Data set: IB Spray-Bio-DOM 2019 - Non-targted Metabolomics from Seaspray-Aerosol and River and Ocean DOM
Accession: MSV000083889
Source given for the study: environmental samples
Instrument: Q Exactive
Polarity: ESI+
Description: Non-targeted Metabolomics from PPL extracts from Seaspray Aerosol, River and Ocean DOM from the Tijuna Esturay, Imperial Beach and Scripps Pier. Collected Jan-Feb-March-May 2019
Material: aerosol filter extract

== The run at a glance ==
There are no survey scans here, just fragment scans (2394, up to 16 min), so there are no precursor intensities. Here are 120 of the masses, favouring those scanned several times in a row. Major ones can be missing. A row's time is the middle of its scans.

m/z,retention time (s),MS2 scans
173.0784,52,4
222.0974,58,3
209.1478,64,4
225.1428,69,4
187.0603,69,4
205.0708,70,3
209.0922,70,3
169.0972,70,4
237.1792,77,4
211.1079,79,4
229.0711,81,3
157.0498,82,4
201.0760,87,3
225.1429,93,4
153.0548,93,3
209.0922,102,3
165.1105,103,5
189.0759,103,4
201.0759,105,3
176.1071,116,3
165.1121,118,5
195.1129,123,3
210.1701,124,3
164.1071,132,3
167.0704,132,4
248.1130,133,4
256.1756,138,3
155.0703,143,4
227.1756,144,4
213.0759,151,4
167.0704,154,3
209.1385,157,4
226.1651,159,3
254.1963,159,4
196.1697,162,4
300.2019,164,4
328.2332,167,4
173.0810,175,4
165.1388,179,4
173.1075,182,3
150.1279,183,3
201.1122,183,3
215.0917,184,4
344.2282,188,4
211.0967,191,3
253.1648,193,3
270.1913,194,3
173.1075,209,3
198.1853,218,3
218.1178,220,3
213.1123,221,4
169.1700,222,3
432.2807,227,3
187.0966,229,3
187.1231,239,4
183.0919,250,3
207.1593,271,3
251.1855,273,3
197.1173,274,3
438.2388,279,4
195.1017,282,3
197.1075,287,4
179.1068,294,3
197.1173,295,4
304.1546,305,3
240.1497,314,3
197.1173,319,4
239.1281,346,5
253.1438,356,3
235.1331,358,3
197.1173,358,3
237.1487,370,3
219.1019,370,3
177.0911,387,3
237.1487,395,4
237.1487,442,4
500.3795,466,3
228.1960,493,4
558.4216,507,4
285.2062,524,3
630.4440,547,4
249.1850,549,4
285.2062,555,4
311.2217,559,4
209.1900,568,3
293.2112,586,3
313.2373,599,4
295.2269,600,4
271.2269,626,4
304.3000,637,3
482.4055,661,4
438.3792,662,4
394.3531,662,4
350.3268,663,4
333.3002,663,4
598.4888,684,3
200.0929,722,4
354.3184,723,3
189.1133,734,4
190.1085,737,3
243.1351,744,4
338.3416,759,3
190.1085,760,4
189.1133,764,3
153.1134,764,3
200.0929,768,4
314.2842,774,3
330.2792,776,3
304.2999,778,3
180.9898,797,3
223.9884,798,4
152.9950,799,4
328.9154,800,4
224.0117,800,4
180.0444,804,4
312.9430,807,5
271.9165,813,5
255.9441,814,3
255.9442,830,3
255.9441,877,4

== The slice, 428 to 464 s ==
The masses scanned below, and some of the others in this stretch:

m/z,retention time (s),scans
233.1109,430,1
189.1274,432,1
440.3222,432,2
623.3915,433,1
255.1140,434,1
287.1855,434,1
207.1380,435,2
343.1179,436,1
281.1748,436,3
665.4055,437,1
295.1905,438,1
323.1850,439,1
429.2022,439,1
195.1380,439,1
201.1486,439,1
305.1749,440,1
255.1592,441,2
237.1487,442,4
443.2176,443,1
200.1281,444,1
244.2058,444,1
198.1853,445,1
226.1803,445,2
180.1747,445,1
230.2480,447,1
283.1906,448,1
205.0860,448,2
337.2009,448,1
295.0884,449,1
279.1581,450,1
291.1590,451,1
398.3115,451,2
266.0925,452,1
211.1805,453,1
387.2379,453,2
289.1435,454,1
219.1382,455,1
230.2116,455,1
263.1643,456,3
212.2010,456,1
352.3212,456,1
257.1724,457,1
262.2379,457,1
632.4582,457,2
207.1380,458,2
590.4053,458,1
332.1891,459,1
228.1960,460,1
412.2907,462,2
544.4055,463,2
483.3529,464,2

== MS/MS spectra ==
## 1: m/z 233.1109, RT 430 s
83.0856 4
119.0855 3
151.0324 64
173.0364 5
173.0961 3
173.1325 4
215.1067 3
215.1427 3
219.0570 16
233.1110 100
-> [M+H]+ of C13H16N2S; a weak lead is N-Cyclohexyl-1,3-benzothiazol-2-amine, c1ccc2sc(NC3CCCCC3)nc2c1 or something close to it.
Peaks:
- 83.0856 = C6H11+
- 119.0855 = C9H11+
- 151.0324 = C7H7N2S+ (C6H10 lost)
- 173.1325 = C13H17+ (N2S lost)
- 233.1110 = C13H17N2S+ (precursor)
Structure candidates for C13H16N2S [M+H]+, most likely first:
- N-Cyclohexyl-1,3-benzothiazol-2-amine, c1ccc2sc(NC3CCCCC3)nc2c1: 0.12
- not listed: 0.88

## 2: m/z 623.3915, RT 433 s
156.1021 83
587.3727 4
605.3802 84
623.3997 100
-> Neutral losses: H2O to 605.3802. Small ions: 156.1021 C8H14NO2+. Tentative formulas, best first: C33H55N2O9+ 0.50.

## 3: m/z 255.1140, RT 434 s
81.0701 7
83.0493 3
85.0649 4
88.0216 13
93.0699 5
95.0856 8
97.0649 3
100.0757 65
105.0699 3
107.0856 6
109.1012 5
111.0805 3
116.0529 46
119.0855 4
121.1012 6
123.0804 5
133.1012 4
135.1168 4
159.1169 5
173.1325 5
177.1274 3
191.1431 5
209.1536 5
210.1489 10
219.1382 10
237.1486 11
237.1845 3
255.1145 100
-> Neutral losses: HCl to 219.1382. Small ions: 173.1325 C13H17+, 159.1169 C12H15+, 135.1168 C10H15+, 119.0855 C9H11+, 109.1012 C8H13+, 107.0856 C8H11+, 105.0699 C8H9+, 100.0757 C5H10NO+, 97.0649 C6H9O+, 95.0856 C7H11+, 93.0699 C7H9+, 85.0649 C5H9O+, 83.0493 C5H7O+, 81.0701 C6H9+.

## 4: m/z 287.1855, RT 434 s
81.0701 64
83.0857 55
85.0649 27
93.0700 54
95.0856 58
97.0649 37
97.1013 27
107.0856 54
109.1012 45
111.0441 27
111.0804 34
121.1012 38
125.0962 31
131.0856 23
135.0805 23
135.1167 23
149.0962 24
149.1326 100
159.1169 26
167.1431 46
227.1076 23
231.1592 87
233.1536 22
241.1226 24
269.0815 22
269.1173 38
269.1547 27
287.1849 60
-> Likely formula C15H26O5 ([M+H]+, ion C15H27O5+).
Peaks:
- 81.0701 = C6H9+
- 83.0857 = C6H11+
- 85.0649 = C5H9O+
- 93.0700 = C7H9+
- 95.0856 = C7H11+
- 97.0649 = C6H9O+
- 97.1013 = C7H13+
- 107.0856 = C8H11+
- 109.1012 = C8H13+
- 111.0441 = C6H7O2+
- 111.0804 = C7H11O+
- 125.0962 = C8H13O+
- 131.0856 = C10H11+
- 135.0805 = C9H11O+
- 135.1167 = C10H15+
- 149.0962 = C10H13O+
- 149.1326 = C11H17+
- 159.1169 = C12H15+
- 167.1431 = C11H19O+
- 231.1592 = C12H23O4+ (C3H4O lost)
- 233.1536 = C15H21O2+ (3 H2O lost)
- 287.1849 = C15H27O5+ (precursor)
Structure candidates for C15H26O5 [M+H]+, most likely first:
- 12-(oxiran-2-ylmethoxy)-12-oxododecanoic acid, O=C(O)CCCCCCCCCCC(=O)OCC1CO1: 0.22
- O=C1CCCCCCCCCCC(=O)OC(CO)CO1 (in silico): 0.04
- not listed: 0.74

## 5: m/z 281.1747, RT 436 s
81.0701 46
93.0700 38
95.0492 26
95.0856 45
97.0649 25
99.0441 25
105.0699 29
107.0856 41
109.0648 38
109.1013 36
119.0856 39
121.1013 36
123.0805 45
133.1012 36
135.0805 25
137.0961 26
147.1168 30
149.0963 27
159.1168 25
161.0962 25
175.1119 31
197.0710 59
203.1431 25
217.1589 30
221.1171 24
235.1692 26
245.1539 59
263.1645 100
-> Neutral losses: H2O to 263.1645, 2 H2O to 245.1539, CH2O2 to 235.1692, CH2O2 + H2O to 217.1589. Small ions: 159.1168 C12H15+, 149.0963 C10H13O+, 147.1168 C11H15+, 137.0961 C9H13O+, 135.0805 C9H11O+, 119.0856 C9H11+, 109.1013 C8H13+, 109.0648 C7H9O+, 107.0856 C8H11+, 105.0699 C8H9+, 99.0441 C5H7O2+, 97.0649 C6H9O+, 95.0856 C7H11+, 95.0492 C6H7O+, 93.0700 C7H9+, 81.0701 C6H9+.

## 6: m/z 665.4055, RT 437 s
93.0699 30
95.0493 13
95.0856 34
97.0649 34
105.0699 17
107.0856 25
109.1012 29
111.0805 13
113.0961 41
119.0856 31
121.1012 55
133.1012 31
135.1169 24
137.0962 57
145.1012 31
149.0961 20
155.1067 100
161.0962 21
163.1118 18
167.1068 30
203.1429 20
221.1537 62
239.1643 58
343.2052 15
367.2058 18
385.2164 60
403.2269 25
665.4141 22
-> Tentative composition C40H57O8+.
Peaks:
- 93.0699 = C7H9+
- 95.0493 = C6H7O+
- 95.0856 = C7H11+
- 97.0649 = C6H9O+
- 105.0699 = C8H9+
- 107.0856 = C8H11+
- 109.1012 = C8H13+
- 111.0805 = C7H11O+
- 113.0961 = C7H13O+
- 119.0856 = C9H11+
- 135.1169 = C10H15+
- 137.0962 = C9H13O+
- 145.1012 = C11H13+
- 149.0961 = C10H13O+
- 155.1067 = C9H15O2+
- 161.0962 = C11H13O+
- 163.1118 = C11H15O+
- 167.1068 = C10H15O2+
- 203.1429 = C14H19O+
- 221.1537 = C14H21O2+
- 239.1643 = C14H23O3+
- 343.2052 = C25H27O+
- 385.2164 = C27H29O2+
- 403.2269 = C27H31O3+

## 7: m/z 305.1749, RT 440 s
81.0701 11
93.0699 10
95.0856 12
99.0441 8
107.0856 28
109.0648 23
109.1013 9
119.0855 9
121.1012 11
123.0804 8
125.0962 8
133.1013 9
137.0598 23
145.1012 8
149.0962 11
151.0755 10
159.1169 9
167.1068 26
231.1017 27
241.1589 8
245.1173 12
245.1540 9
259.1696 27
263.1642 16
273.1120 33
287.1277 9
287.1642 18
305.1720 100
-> Neutral losses: H2O to 287.1642, C2H2O to 263.1642, CH2O2 to 259.1696, C6H10O4 to 159.1169. Small ions: 167.1068 C10H15O2+, 159.1169 C12H15+, 151.0755 C9H11O2+, 149.0962 C10H13O+, 145.1012 C11H13+, 137.0598 C8H9O2+, 125.0962 C8H13O+, 119.0855 C9H11+, 109.1013 C8H13+, 109.0648 C7H9O+, 107.0856 C8H11+, 99.0441 C5H7O2+, 95.0856 C7H11+, 93.0699 C7H9+, 81.0701 C6H9+.

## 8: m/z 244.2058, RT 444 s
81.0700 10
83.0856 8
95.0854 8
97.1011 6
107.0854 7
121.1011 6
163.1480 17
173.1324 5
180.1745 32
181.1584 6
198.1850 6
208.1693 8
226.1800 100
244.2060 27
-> Small ions: 163.1480 C12H19+, 107.0854 C8H11+, 97.1011 C7H13+, 95.0854 C7H11+, 83.0856 C6H11+, 81.0700 C6H9+.

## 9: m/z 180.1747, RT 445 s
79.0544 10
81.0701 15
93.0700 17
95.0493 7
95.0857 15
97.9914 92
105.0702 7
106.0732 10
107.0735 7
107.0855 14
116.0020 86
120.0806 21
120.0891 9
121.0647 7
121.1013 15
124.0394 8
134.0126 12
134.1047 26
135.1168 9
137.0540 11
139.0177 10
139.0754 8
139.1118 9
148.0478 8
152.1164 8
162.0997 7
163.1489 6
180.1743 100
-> The ion is C12H22N+. May be an in-source fragment.

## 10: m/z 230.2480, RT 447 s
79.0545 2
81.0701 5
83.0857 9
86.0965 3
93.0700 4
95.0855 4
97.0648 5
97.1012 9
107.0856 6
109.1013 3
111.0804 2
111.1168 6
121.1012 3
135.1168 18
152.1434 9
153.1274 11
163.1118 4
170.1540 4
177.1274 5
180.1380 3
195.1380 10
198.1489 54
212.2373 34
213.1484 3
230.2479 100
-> The ion is C14H32NO+. This scan alone may not settle the call.

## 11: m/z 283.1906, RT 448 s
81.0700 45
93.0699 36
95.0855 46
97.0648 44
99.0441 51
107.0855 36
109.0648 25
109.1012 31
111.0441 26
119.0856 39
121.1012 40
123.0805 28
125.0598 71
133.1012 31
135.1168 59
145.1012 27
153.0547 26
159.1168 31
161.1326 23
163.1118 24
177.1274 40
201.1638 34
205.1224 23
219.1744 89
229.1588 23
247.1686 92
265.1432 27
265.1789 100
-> The ion is C16H27O4+. Another ion of the same compound would help confirm this.
Peaks:
- 81.0700 = C6H9+
- 93.0699 = C7H9+
- 95.0855 = C7H11+
- 97.0648 = C6H9O+
- 99.0441 = C5H7O2+
- 107.0855 = C8H11+
- 109.0648 = C7H9O+
- 109.1012 = C8H13+
- 111.0441 = C6H7O2+
- 119.0856 = C9H11+
- 125.0598 = C7H9O2+
- 135.1168 = C10H15+
- 145.1012 = C11H13+
- 153.0547 = C8H9O3+
- 161.1326 = C12H17+
- 163.1118 = C11H15O+
- 177.1274 = C12H17O+
- 201.1638 = C15H21+
- 205.1224 = C13H17O2+
- 219.1744 = C15H23O+ (CH2O2 + H2O lost)
- 229.1588 = C16H21O+ (3 H2O lost)
- 247.1686 = C16H23O2+ (2 H2O lost)

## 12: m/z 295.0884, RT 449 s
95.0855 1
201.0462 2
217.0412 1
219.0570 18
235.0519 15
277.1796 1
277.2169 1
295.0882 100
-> [M+H]+ of C18H15O2P, probably O=P(Oc1ccccc1)(c1ccccc1)c1ccccc1. Likely class: Benzene and substituted derivatives.
Peaks:
- 217.0412 = C12H10O2P+ (C6H6 lost)
- 219.0570 = C12H12O2P+ (C6H4 lost)
- 295.0882 = C18H16O2P+ (precursor)
Structure candidates for C18H15O2P [M+H]+, most likely first:
- O=P(Oc1ccccc1)(c1ccccc1)c1ccccc1: 0.72
- not listed: 0.28

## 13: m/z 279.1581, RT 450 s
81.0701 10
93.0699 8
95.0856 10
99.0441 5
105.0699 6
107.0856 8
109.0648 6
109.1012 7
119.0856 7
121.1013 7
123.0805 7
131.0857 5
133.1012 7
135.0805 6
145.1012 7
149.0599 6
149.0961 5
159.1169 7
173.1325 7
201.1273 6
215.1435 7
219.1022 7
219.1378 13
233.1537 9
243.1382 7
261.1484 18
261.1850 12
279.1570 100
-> Tentative composition C14H24NaO4+.
Peaks:
- 81.0701 = C6H9+
- 93.0699 = C7H9+
- 95.0856 = C7H11+
- 99.0441 = C5H7O2+
- 105.0699 = C8H9+
- 107.0856 = C8H11+
- 109.0648 = C7H9O+
- 109.1012 = C8H13+
- 119.0856 = C9H11+
- 131.0857 = C10H11+
- 135.0805 = C9H11O+
- 145.1012 = C11H13+
- 149.0599 = C9H9O2+
- 149.0961 = C10H13O+
- 159.1169 = C12H15+
- 173.1325 = C13H17+
- 201.1273 = C14H17O+
- 219.1378 = C14H19O2+
- 279.1570 = C14H24NaO4+ (precursor)

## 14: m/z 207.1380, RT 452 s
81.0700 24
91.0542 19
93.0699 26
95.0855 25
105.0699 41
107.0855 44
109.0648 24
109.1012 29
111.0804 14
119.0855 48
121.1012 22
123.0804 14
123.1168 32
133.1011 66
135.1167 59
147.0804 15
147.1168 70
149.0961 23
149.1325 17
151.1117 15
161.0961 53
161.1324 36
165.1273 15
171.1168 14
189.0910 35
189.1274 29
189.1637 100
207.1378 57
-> The ion is C13H19O2+.
Peaks:
- 81.0700 = C6H9+
- 91.0542 = C7H7+
- 93.0699 = C7H9+
- 95.0855 = C7H11+
- 105.0699 = C8H9+
- 107.0855 = C8H11+
- 109.0648 = C7H9O+ (C6H10O lost)
- 109.1012 = C8H13+ (C5H6O2 lost)
- 111.0804 = C7H11O+ (C6H8O lost)
- 119.0855 = C9H11+ (C4H8O2 lost)
- 123.1168 = C9H15+ (C4H4O2 lost)
- 135.1167 = C10H15+ (C3H4O2 lost)
- 147.0804 = C10H11O+ (C3H8O lost)
- 147.1168 = C11H15+ (C2H4O2 lost)
- 149.0961 = C10H13O+ (C3H6O lost)
- 149.1325 = C11H17+ (C2H2O2 lost)
- 151.1117 = C10H15O+ (C3H4O lost)
- 161.0961 = C11H13O+ (C2H6O lost)
- 161.1324 = C12H17+ (CH2O2 lost)
- 165.1273 = C11H17O+ (C2H2O lost)
- 171.1168 = C13H15+ (2 H2O lost)
- 189.1274 = C13H17O+ (H2O lost)
- 207.1378 = C13H19O2+ (precursor)

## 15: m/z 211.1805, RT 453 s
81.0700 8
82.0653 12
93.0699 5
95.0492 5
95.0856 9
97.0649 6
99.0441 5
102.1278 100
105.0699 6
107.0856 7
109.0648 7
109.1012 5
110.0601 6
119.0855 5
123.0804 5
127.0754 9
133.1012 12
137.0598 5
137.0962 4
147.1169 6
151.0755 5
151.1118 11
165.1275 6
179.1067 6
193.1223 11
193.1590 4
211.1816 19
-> Tentative composition C12H23N2O+. This spectrum alone may not be enough to confirm it.
Peaks:
- 81.0700 = C6H9+
- 82.0653 = C5H8N+
- 93.0699 = C7H9+
- 95.0492 = C6H7O+
- 95.0856 = C7H11+
- 97.0649 = C6H9O+
- 102.1278 = C6H16N+
- 105.0699 = C8H9+
- 107.0856 = C8H11+
- 109.0648 = C7H9O+
- 109.1012 = C8H13+
- 110.0601 = C6H8NO+
- 119.0855 = C9H11+
- 137.0962 = C9H13O+ (C3H10N2 lost)
- 147.1169 = C11H15+
- 151.1118 = C10H15O+ (C2H8N2 lost)
- 165.1275 = C11H17O+ (CH6N2 lost)
- 211.1816 = C12H23N2O+ (precursor)
Structure candidates for C12H22N2O [M+H]+, most likely first:
- CCCCCCNC(=O)CCCCC#N (in silico): 0.14
- not listed: 0.86

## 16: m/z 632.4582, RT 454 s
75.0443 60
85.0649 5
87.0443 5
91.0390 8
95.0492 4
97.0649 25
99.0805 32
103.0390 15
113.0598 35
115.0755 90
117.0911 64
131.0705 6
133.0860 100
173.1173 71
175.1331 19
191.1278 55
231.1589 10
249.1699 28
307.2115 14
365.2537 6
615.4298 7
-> [M+NH4]+ of C30H62O12; a weak lead is CC(O)COC(C)COC(C)COC(COCC(C)OCC(C)OC(C)CO)COCC(C)OCC(C)OC(C)CO or something close to it.
Peaks:
- 75.0443 = C3H7O2+
- 85.0649 = C5H9O+
- 87.0443 = C4H7O2+
- 91.0390 = C3H7O3+
- 95.0492 = C6H7O+
- 97.0649 = C6H9O+
- 99.0805 = C6H11O+
- 103.0390 = C4H7O3+
- 113.0598 = C6H9O2+
- 115.0755 = C6H11O2+
- 117.0911 = C6H13O2+
- 131.0705 = C6H11O3+
- 173.1173 = C9H17O3+
- 175.1331 = C9H19O3+
- 191.1278 = C9H19O4+
- 231.1589 = C12H23O4+
- 249.1699 = C12H25O5+
- 307.2115 = C15H31O6+

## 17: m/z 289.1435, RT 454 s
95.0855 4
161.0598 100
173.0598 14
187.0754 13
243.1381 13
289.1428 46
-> [M+H]+ of C17H20O4; best candidate, uncertain: CC1(C(=O)O)CCCC2(C)c3ccc(O)cc3C(=O)CC12. Likely class: Prenol lipids.
Peaks:
- 95.0855 = C7H11+
- 161.0598 = C10H9O2+
- 173.0598 = C11H9O2+
- 187.0754 = C12H11O2+
- 243.1381 = C16H19O2+ (CH2O2 lost)
- 289.1428 = C17H21O4+ (precursor)
Structure candidates for C17H20O4 [M+H]+, most likely first:
- CC1(C(=O)O)CCCC2(C)c3ccc(O)cc3C(=O)CC12: 0.63
- CC1(C(=O)O)CCCC2(C)c3cc(O)ccc3C(=O)CC12 (in silico): 0.03
- not listed: 0.34

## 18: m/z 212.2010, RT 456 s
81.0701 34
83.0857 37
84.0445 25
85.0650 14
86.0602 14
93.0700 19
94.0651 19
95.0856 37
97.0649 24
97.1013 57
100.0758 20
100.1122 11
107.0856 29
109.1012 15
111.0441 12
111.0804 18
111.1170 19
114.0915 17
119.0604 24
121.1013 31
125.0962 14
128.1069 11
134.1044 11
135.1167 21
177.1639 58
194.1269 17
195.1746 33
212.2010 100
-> A weak lead: FA 13:1 amide, C13H25NO, [M+H]+.
Peaks:
- 81.0701 = C6H9+
- 83.0857 = C6H11+
- 84.0445 = C4H6NO+
- 85.0650 = C5H9O+
- 86.0602 = C4H8NO+
- 93.0700 = C7H9+
- 94.0651 = C6H8N+
- 95.0856 = C7H11+
- 97.0649 = C6H9O+
- 97.1013 = C7H13+
- 100.0758 = C5H10NO+
- 100.1122 = C6H14N+
- 107.0856 = C8H11+
- 109.1012 = C8H13+
- 111.0804 = C7H11O+
- 111.1170 = C8H15+
- 114.0915 = C6H12NO+ (C7H14 lost)
- 125.0962 = C8H13O+ (C5H13N lost)
- 128.1069 = C7H14NO+ (C6H12 lost)
- 135.1167 = C10H15+
- 177.1639 = C13H21+ (H2O + NH3 lost)
- 195.1746 = C13H23O+ (NH3 lost)
- 212.2010 = C13H26NO+ (precursor)

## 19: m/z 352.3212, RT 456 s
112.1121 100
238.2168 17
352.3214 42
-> Tentative composition C22H42NO2+. Another ion of the same compound would help confirm this.
Peaks:
- 112.1121 = C7H14N+
- 238.2168 = C15H28NO+
- 352.3214 = C22H42NO2+ (precursor)

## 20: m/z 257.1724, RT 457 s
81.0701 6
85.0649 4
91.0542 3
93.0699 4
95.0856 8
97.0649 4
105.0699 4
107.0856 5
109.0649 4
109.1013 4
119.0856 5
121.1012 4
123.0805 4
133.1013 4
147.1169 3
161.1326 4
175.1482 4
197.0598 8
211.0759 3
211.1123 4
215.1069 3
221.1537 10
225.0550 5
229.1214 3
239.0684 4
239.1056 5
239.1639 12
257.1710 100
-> Likely formula C12H26O4 ([M+Na]+, ion C12H26NaO4+). Likely class: Organooxygen compounds. Another ion of the same compound would help confirm this.
Peaks:
- 81.0701 = C6H9+
- 85.0649 = C5H9O+
- 91.0542 = C7H7+
- 93.0699 = C7H9+
- 95.0856 = C7H11+
- 97.0649 = C6H9O+
- 105.0699 = C8H9+
- 107.0856 = C8H11+
- 109.0649 = C7H9O+
- 109.1013 = C8H13+
- 119.0856 = C9H11+
- 147.1169 = C11H15+
- 161.1326 = C12H17+
- 257.1710 = C12H26NaO4+ (precursor)

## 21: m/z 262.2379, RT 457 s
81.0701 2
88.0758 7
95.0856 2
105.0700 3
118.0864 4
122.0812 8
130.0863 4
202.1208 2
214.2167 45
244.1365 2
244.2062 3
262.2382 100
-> The ion is C14H32NO3+.
Peaks:
- 81.0701 = C6H9+
- 88.0758 = C4H10NO+
- 95.0856 = C7H11+
- 105.0700 = C8H9+
- 118.0864 = C5H12NO2+
- 122.0812 = C4H12NO3+
- 130.0863 = C6H12NO2+
- 214.2167 = C13H28NO+ (CH4O2 lost)
- 262.2382 = C14H32NO3+ (precursor)

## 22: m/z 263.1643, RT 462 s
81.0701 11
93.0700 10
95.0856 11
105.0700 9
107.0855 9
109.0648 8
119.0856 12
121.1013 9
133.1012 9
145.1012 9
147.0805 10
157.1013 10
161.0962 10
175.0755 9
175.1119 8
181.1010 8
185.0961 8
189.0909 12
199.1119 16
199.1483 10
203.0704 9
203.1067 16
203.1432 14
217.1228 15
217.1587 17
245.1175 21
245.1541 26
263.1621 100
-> Neutral losses: H2O to 245.1541, CH2O2 to 217.1587, C2H6O to 217.1228, C2H4O2 to 203.1432. Small ions: 157.1013 C12H13+, 145.1012 C11H13+, 119.0856 C9H11+, 109.0648 C7H9O+, 107.0855 C8H11+, 105.0700 C8H9+, 95.0856 C7H11+, 93.0700 C7H9+, 81.0701 C6H9+.

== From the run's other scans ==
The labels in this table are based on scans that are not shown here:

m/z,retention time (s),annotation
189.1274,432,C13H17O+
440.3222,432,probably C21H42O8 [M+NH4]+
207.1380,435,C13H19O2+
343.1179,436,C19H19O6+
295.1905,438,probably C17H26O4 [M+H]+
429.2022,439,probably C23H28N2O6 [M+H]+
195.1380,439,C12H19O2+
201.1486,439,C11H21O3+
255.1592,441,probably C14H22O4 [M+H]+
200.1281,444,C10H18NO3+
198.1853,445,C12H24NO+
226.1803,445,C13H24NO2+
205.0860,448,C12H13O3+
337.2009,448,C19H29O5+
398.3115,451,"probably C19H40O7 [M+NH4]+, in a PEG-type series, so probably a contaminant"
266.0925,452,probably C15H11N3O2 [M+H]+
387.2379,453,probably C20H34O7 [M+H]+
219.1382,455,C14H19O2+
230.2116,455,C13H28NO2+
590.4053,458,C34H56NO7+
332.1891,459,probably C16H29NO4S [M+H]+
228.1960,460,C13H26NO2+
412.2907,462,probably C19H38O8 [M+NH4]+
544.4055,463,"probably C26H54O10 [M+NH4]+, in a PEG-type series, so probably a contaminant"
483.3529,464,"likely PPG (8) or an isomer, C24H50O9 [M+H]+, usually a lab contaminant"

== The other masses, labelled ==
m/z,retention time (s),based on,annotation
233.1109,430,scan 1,"tentatively N-Cyclohexyl-1,3-benzothiazol-2-amine or an isomer, C13H16N2S [M+H]+, usually a lab contaminant"
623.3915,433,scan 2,not assigned
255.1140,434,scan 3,not assigned
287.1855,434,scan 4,probably C15H26O5 [M+H]+
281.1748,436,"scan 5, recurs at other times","not assigned (perhaps background, or a peak's tail)"
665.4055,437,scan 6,tentatively C40H57O8+
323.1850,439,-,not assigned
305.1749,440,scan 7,not assigned
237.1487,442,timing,probably [M+H-H2O]+ of the molecule that gives 255.1592 (C14H22O4)
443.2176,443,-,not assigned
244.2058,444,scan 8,not assigned
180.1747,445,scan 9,probably C12H22N+
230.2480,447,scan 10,probably C14H32NO+
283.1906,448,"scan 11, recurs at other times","probably C16H27O4+ (perhaps background, or a peak's tail)"
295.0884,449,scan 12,"likely O=P(Oc1ccccc1)(c1ccccc1)c1ccccc1, C18H15O2P [M+H]+, usually a lab contaminant"
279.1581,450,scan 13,tentatively C14H24NaO4+
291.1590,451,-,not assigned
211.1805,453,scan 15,tentatively C12H23N2O+
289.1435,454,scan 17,"tentatively CC1(C(=O)O)CCCC2(C)c3ccc(O)cc3C(=O)CC12, C17H20O4 [M+H]+"
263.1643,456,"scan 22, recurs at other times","not assigned (perhaps background, or a peak's tail)"
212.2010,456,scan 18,"tentatively FA 13:1 amide, C13H25NO [M+H]+, usually a lab contaminant"
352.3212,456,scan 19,tentatively C22H42NO2+
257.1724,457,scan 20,probably C12H26O4 [M+Na]+
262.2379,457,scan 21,C14H32NO3+
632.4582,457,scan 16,"tentatively CC(O)COC(C)COC(C)COC(COCC(C)OCC(C)OC(C)CO)COCC(C)OCC(C)OC(C)CO or an isomer, C30H62O12 [M+NH4]+, usually a lab contaminant"
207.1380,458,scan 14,C13H19O2+

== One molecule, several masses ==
- At 441 s, 2 masses probably come from one molecule, C14H22O4: 255.1592 [M+H]+ and 237.1487 [M+H-H2O]+.